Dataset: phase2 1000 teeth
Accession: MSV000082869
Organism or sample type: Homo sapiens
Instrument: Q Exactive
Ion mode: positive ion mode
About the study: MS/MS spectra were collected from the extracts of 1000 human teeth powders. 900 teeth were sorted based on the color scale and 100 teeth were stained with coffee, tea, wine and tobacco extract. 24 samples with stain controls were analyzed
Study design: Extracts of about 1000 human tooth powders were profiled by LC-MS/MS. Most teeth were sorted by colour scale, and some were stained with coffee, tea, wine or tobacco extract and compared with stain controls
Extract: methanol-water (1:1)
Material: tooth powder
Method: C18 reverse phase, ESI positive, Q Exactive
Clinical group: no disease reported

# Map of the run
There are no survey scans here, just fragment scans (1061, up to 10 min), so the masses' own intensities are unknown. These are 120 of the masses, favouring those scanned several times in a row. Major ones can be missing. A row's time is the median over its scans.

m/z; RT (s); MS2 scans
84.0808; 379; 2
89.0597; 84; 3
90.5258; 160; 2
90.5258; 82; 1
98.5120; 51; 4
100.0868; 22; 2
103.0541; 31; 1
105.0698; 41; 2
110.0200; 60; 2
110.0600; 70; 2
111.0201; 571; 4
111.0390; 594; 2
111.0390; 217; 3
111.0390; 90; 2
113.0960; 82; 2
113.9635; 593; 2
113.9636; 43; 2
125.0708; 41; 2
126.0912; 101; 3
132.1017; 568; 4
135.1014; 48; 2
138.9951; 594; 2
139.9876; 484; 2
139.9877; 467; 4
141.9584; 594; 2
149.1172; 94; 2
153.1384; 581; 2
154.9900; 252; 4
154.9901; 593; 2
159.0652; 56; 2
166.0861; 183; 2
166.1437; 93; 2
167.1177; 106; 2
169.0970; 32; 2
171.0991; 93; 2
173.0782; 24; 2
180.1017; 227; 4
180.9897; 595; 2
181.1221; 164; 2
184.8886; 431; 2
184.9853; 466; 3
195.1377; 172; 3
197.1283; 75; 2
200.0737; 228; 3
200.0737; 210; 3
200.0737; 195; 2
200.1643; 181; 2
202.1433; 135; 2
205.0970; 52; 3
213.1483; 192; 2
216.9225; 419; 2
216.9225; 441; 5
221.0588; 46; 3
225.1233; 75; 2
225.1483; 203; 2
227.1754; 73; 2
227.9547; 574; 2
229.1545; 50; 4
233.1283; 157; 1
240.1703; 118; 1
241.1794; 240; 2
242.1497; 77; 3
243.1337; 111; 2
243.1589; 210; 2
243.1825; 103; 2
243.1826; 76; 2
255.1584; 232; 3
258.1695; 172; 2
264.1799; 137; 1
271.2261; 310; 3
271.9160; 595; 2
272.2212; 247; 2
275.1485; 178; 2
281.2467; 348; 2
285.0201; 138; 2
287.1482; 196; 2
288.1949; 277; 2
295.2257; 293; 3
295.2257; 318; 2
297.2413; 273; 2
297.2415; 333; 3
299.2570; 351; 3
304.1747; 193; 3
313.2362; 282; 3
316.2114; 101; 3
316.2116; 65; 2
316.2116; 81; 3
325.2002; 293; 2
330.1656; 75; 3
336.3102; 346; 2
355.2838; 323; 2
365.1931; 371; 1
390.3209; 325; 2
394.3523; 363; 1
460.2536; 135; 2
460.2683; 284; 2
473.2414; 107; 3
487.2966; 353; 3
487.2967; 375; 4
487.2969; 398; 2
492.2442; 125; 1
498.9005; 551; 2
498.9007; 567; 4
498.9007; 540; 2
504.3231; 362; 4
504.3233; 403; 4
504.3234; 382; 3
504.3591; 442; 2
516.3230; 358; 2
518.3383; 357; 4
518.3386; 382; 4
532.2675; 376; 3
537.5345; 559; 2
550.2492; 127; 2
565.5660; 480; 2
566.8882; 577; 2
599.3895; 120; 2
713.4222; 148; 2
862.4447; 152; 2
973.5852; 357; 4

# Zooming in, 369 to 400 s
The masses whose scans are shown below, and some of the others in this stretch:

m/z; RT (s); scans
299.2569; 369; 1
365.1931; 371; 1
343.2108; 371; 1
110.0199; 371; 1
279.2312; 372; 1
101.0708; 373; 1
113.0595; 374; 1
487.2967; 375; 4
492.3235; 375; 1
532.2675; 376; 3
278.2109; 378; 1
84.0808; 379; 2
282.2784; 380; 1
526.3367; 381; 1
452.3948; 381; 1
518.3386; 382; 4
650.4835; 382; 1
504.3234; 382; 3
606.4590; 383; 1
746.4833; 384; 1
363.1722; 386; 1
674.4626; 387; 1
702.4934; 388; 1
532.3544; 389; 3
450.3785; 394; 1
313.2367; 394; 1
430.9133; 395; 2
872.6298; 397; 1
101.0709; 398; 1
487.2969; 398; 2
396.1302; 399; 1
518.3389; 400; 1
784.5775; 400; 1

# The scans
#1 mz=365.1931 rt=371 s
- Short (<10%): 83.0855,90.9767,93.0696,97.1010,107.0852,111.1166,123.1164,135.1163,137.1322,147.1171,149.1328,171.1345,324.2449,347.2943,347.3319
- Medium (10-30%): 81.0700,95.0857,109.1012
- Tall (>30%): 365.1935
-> Ion C18H30NaO6+, likely [M+Na]+ of C18H30O6; structure open. This ion alone may not settle the call.
Peak assignments: 81.0700 = C6H9+ | 83.0855 = C6H11+ | 93.0696 = C7H9+ | 95.0857 = C7H11+ | 97.1010 = C7H13+ | 107.0852 = C8H11+ | 109.1012 = C8H13+ | 111.1166 = C8H15+ | 123.1164 = C9H15+ | 135.1163 = C10H15+ | 137.1322 = C10H17+ | 147.1171 = C11H15+ | 149.1328 = C11H17+ | 365.1935 = precursor

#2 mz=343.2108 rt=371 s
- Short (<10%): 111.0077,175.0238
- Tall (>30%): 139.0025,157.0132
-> Elutes with scan 1, and the two masses fit one molecule, C18H30O6, as [M+Na]+ there and [M+H]+ here. [M+H]+ of C18H30O6; a weak lead is tributyl (Z)-prop-1-ene-1,2,3-tricarboxylate, CCCCOC(=O)C=C(CC(=O)OCCCC)C(=O)OCCCC or something close to it. Class: Carboxylic acids and derivatives.
Peak assignments: 111.0077 = C5H3O3+ | 157.0132 = C6H5O5+ | 175.0238 = C6H7O6+

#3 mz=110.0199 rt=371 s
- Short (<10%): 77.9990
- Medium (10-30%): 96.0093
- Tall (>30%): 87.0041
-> Likely inorganic or metal-containing ion.

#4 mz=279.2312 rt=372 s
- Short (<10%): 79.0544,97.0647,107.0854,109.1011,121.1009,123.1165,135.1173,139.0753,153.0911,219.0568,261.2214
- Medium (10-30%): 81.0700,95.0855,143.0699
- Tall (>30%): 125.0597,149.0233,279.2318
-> Tentative composition C18H31O2+.

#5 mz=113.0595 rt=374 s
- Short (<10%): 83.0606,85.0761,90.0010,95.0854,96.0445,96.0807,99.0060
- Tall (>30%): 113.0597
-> Tentative composition C6H9O2+. This scan alone may not settle the call.

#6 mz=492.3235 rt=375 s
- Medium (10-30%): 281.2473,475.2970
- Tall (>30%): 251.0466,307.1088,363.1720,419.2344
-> Tentatively bis(2,4-ditert-butylphenyl) hydrogen phosphate, CC(C)(C)c1ccc(OP(=O)(O)Oc2ccc(C(C)(C)C)cc2C(C)(C)C)c(C(C)(C)C)c1 (C28H43O4P, [M+NH4]+). Class: Organic phosphoric acids and derivatives.
Chance of each structure for C28H43O4P [M+NH4]+: bis(2,4-ditert-butylphenyl) hydrogen phosphate, CC(C)(C)c1ccc(OP(=O)(O)Oc2ccc(C(C)(C)C)cc2C(C)(C)C)c(C(C)(C)C)c1, p=0.63 | bis(2,6-ditert-butylphenyl) hydrogen phosphate, CC(C)(C)c1cccc(C(C)(C)C)c1OP(=O)(O)Oc1c(C(C)(C)C)cccc1C(C)(C)C, p=0.04 | bis(3,5-ditert-butylphenyl) hydrogen phosphate, CC(C)(C)c1cc(OP(=O)(O)Oc2cc(C(C)(C)C)cc(C(C)(C)C)c2)cc(C(C)(C)C)c1, p=0.03 | none of these, p=0.30
Peak assignments: 251.0466 = C12H12O4P+ | 307.1088 = C16H20O4P+ | 363.1720 = C20H28O4P+ | 419.2344 = C24H36O4P+ (C4H11N lost) | 475.2970 = C28H44O4P+ (NH3 lost)

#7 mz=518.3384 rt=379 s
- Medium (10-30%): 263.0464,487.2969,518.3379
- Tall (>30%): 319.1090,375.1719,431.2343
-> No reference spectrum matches. Ranked ion formulas (unconfirmed): C30H49NO4P+ 0.43. Losses from the precursor: CH5N to 487.2969.

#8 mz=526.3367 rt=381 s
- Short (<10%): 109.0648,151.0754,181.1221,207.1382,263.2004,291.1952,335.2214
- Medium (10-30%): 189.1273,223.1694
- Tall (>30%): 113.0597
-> Ion C28H48NO8+, likely [M+NH4]+ of C28H44O8; structure open.
Peak assignments: 113.0597 = C6H9O2+ | 151.0754 = C9H11O2+ | 181.1221 = C11H17O2+ | 189.1273 = C13H17O+ | 207.1382 = C13H19O2+ | 223.1694 = C14H23O2+ | 263.2004 = C17H27O2+ | 335.2214 = C20H31O4+

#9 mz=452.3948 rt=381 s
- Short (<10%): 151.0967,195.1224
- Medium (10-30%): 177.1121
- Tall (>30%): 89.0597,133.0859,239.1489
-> [M+NH4]+ of C24H50O6; probably CCCCCCCCCCCCCCOCCOCCOCCOCCOCCO or a near isomer. Class: Organooxygen compounds.
Peak assignments: 151.0967 = C6H15O4+ | 195.1224 = C8H19O5+ | 239.1489 = C10H23O6+

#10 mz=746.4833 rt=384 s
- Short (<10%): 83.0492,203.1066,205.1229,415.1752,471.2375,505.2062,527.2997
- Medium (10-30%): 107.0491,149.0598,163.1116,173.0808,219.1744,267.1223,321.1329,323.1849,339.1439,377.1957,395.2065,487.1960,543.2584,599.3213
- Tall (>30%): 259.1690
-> Ion C42H68NO10+, likely [M+NH4]+ of C42H64O10; structure open. Class: Benzene and substituted derivatives.
Chance of each structure for C42H64O10 [M+NH4]+: CC(C)(C)c1cc(CCC(=O)OCC(CO)(COC(=O)CCO)COC(=O)CCc2cc(C(C)(C)C)c(O)c(C(C)(C)C)c2)cc(C(C)(C)C)c1O (in silico), p=0.06 | CC(C)(C)c1cc(CCC(=O)OCC(CO)(COCCC(=O)O)COC(=O)CCc2cc(C(C)(C)C)c(O)c(C(C)(C)C)c2)cc(C(C)(C)C)c1O (in silico), p=0.06 | none of these, p=0.88
Peak assignments: 83.0492 = C5H7O+ | 107.0491 = C7H7O+ | 149.0598 = C9H9O2+ | 163.1116 = C11H15O+ | 173.0808 = C8H13O4+ | 203.1066 = C13H15O2+ | 219.1744 = C15H23O+ | 259.1690 = C17H23O2+ | 267.1223 = C14H19O5+ | 321.1329 = C17H21O6+ | 323.1849 = C18H27O5+ | 339.1439 = C17H23O7+ | 377.1957 = C21H29O6+ | 395.2065 = C21H31O7+ | 415.1752 = C23H27O7+ | 471.2375 = C27H35O7+ | 505.2062 = C26H33O10+ | 527.2997 = C31H43O7+

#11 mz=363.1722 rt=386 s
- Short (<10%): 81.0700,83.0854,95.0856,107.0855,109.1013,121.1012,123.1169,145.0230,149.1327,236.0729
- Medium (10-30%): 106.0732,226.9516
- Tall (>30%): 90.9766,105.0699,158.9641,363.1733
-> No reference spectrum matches. No confident formula. Low-mass fragments fit 109.1013 C8H13+, 105.0699 C8H9+, 95.0856 C7H11+.

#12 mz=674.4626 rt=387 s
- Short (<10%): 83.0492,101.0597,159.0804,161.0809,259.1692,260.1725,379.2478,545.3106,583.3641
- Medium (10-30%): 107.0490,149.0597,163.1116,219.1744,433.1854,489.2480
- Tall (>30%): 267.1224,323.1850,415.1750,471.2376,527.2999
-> Likely CC(C)(C)c1cc(CCC(=O)OCC(CO)(CO)COC(=O)CCc2cc(C(C)(C)C)c(O)c(C(C)(C)C)c2)cc(C(C)(C)C)c1O (C39H60O8, [M+NH4]+). Class: Benzene and substituted derivatives.
Chance of each structure for C39H60O8 [M+NH4]+: CC(C)(C)c1cc(CCC(=O)OCC(CO)(CO)COC(=O)CCc2cc(C(C)(C)C)c(O)c(C(C)(C)C)c2)cc(C(C)(C)C)c1O, p=0.77 | none of these, p=0.23
Peak assignments: 83.0492 = C5H7O+ | 101.0597 = C5H9O2+ | 107.0490 = C7H7O+ hydroxybenzyl | 149.0597 = C9H9O2+ | 161.0809 = C7H13O4+ | 163.1116 = C11H15O+ | 219.1744 = C15H23O+ | 267.1224 = C14H19O5+ | 323.1850 = C18H27O5+ | 379.2478 = C22H35O5+ | 433.1854 = C23H29O8+ | 489.2480 = C27H37O8+ | 545.3106 = C31H45O8+

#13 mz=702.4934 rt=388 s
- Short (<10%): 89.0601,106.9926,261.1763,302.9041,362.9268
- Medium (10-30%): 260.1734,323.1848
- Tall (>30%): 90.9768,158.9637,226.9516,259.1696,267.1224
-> Tentative composition C41H68NO8+. This scan alone may not settle the call. Much of the strong signal is not assigned to this ion.

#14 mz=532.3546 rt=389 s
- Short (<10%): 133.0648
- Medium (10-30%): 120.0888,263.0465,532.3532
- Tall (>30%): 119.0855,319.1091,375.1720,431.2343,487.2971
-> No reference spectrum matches. No confident formula. Losses from the precursor: C2H7N to 487.2971. Low-mass fragments fit 119.0855 C9H11+.

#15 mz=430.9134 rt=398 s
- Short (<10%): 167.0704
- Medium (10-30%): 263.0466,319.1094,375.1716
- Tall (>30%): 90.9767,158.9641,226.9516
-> Likely salt cluster ion.

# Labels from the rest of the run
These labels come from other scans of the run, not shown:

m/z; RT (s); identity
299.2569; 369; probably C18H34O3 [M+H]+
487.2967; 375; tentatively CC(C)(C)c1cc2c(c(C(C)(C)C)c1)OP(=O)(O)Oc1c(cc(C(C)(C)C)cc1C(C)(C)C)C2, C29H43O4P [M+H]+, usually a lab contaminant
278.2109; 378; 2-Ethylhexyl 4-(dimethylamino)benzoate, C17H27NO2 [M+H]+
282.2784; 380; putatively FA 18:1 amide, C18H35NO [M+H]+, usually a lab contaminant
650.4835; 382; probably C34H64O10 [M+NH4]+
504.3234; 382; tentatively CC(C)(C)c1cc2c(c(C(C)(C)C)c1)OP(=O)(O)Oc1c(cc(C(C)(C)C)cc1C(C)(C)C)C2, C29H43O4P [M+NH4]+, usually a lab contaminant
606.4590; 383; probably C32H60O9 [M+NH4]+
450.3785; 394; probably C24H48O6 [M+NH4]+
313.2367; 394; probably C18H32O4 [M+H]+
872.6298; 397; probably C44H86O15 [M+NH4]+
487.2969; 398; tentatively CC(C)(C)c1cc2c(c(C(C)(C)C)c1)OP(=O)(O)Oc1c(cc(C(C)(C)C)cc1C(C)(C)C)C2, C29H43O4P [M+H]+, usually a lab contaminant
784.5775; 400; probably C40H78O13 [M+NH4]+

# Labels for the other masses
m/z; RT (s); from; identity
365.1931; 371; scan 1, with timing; probably [M+Na]+ of the molecule that gives 343.2108 (tentatively tributyl (Z)-prop-1-ene-1,2,3-tricarboxylate or an isomer), usually a lab contaminant
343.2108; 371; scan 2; tentatively tributyl (Z)-prop-1-ene-1,2,3-tricarboxylate or an isomer, C18H30O6 [M+H]+, usually a lab contaminant
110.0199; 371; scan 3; probably an inorganic or metal-containing ion
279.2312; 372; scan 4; tentatively C18H31O2+
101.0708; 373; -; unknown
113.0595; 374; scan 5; tentatively C6H9O2+
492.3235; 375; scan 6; tentatively bis(2,4-ditert-butylphenyl) hydrogen phosphate, C28H43O4P [M+NH4]+, usually a lab contaminant
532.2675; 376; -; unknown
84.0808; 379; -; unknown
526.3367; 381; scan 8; probably C28H44O8 [M+NH4]+
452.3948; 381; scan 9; likely CCCCCCCCCCCCCCOCCOCCOCCOCCOCCO or an isomer, C24H50O6 [M+NH4]+, usually a lab contaminant
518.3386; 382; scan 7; unknown
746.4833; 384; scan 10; probably C42H64O10 [M+NH4]+
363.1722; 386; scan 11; unknown
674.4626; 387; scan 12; likely CC(C)(C)c1cc(CCC(=O)OCC(CO)(CO)COC(=O)CCc2cc(C(C)(C)C)c(O)c(C(C)(C)C)c2)cc(C(C)(C)C)c1O, C39H60O8 [M+NH4]+, usually a lab contaminant
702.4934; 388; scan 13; tentatively C41H68NO8+ (the spectrum may be mixed)
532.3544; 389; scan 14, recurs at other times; unknown (perhaps background, or a peak's tail)
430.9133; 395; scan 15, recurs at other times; probably a salt cluster ion (perhaps background, or a peak's tail)
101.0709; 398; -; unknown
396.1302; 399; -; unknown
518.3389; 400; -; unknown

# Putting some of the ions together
- At 371 s, 2 masses probably come from one molecule, tentatively tributyl (Z)-prop-1-ene-1,2,3-tricarboxylate or an isomer (C18H30O6), usually a lab contaminant: 343.2108 [M+H]+ and 365.1931 [M+Na]+.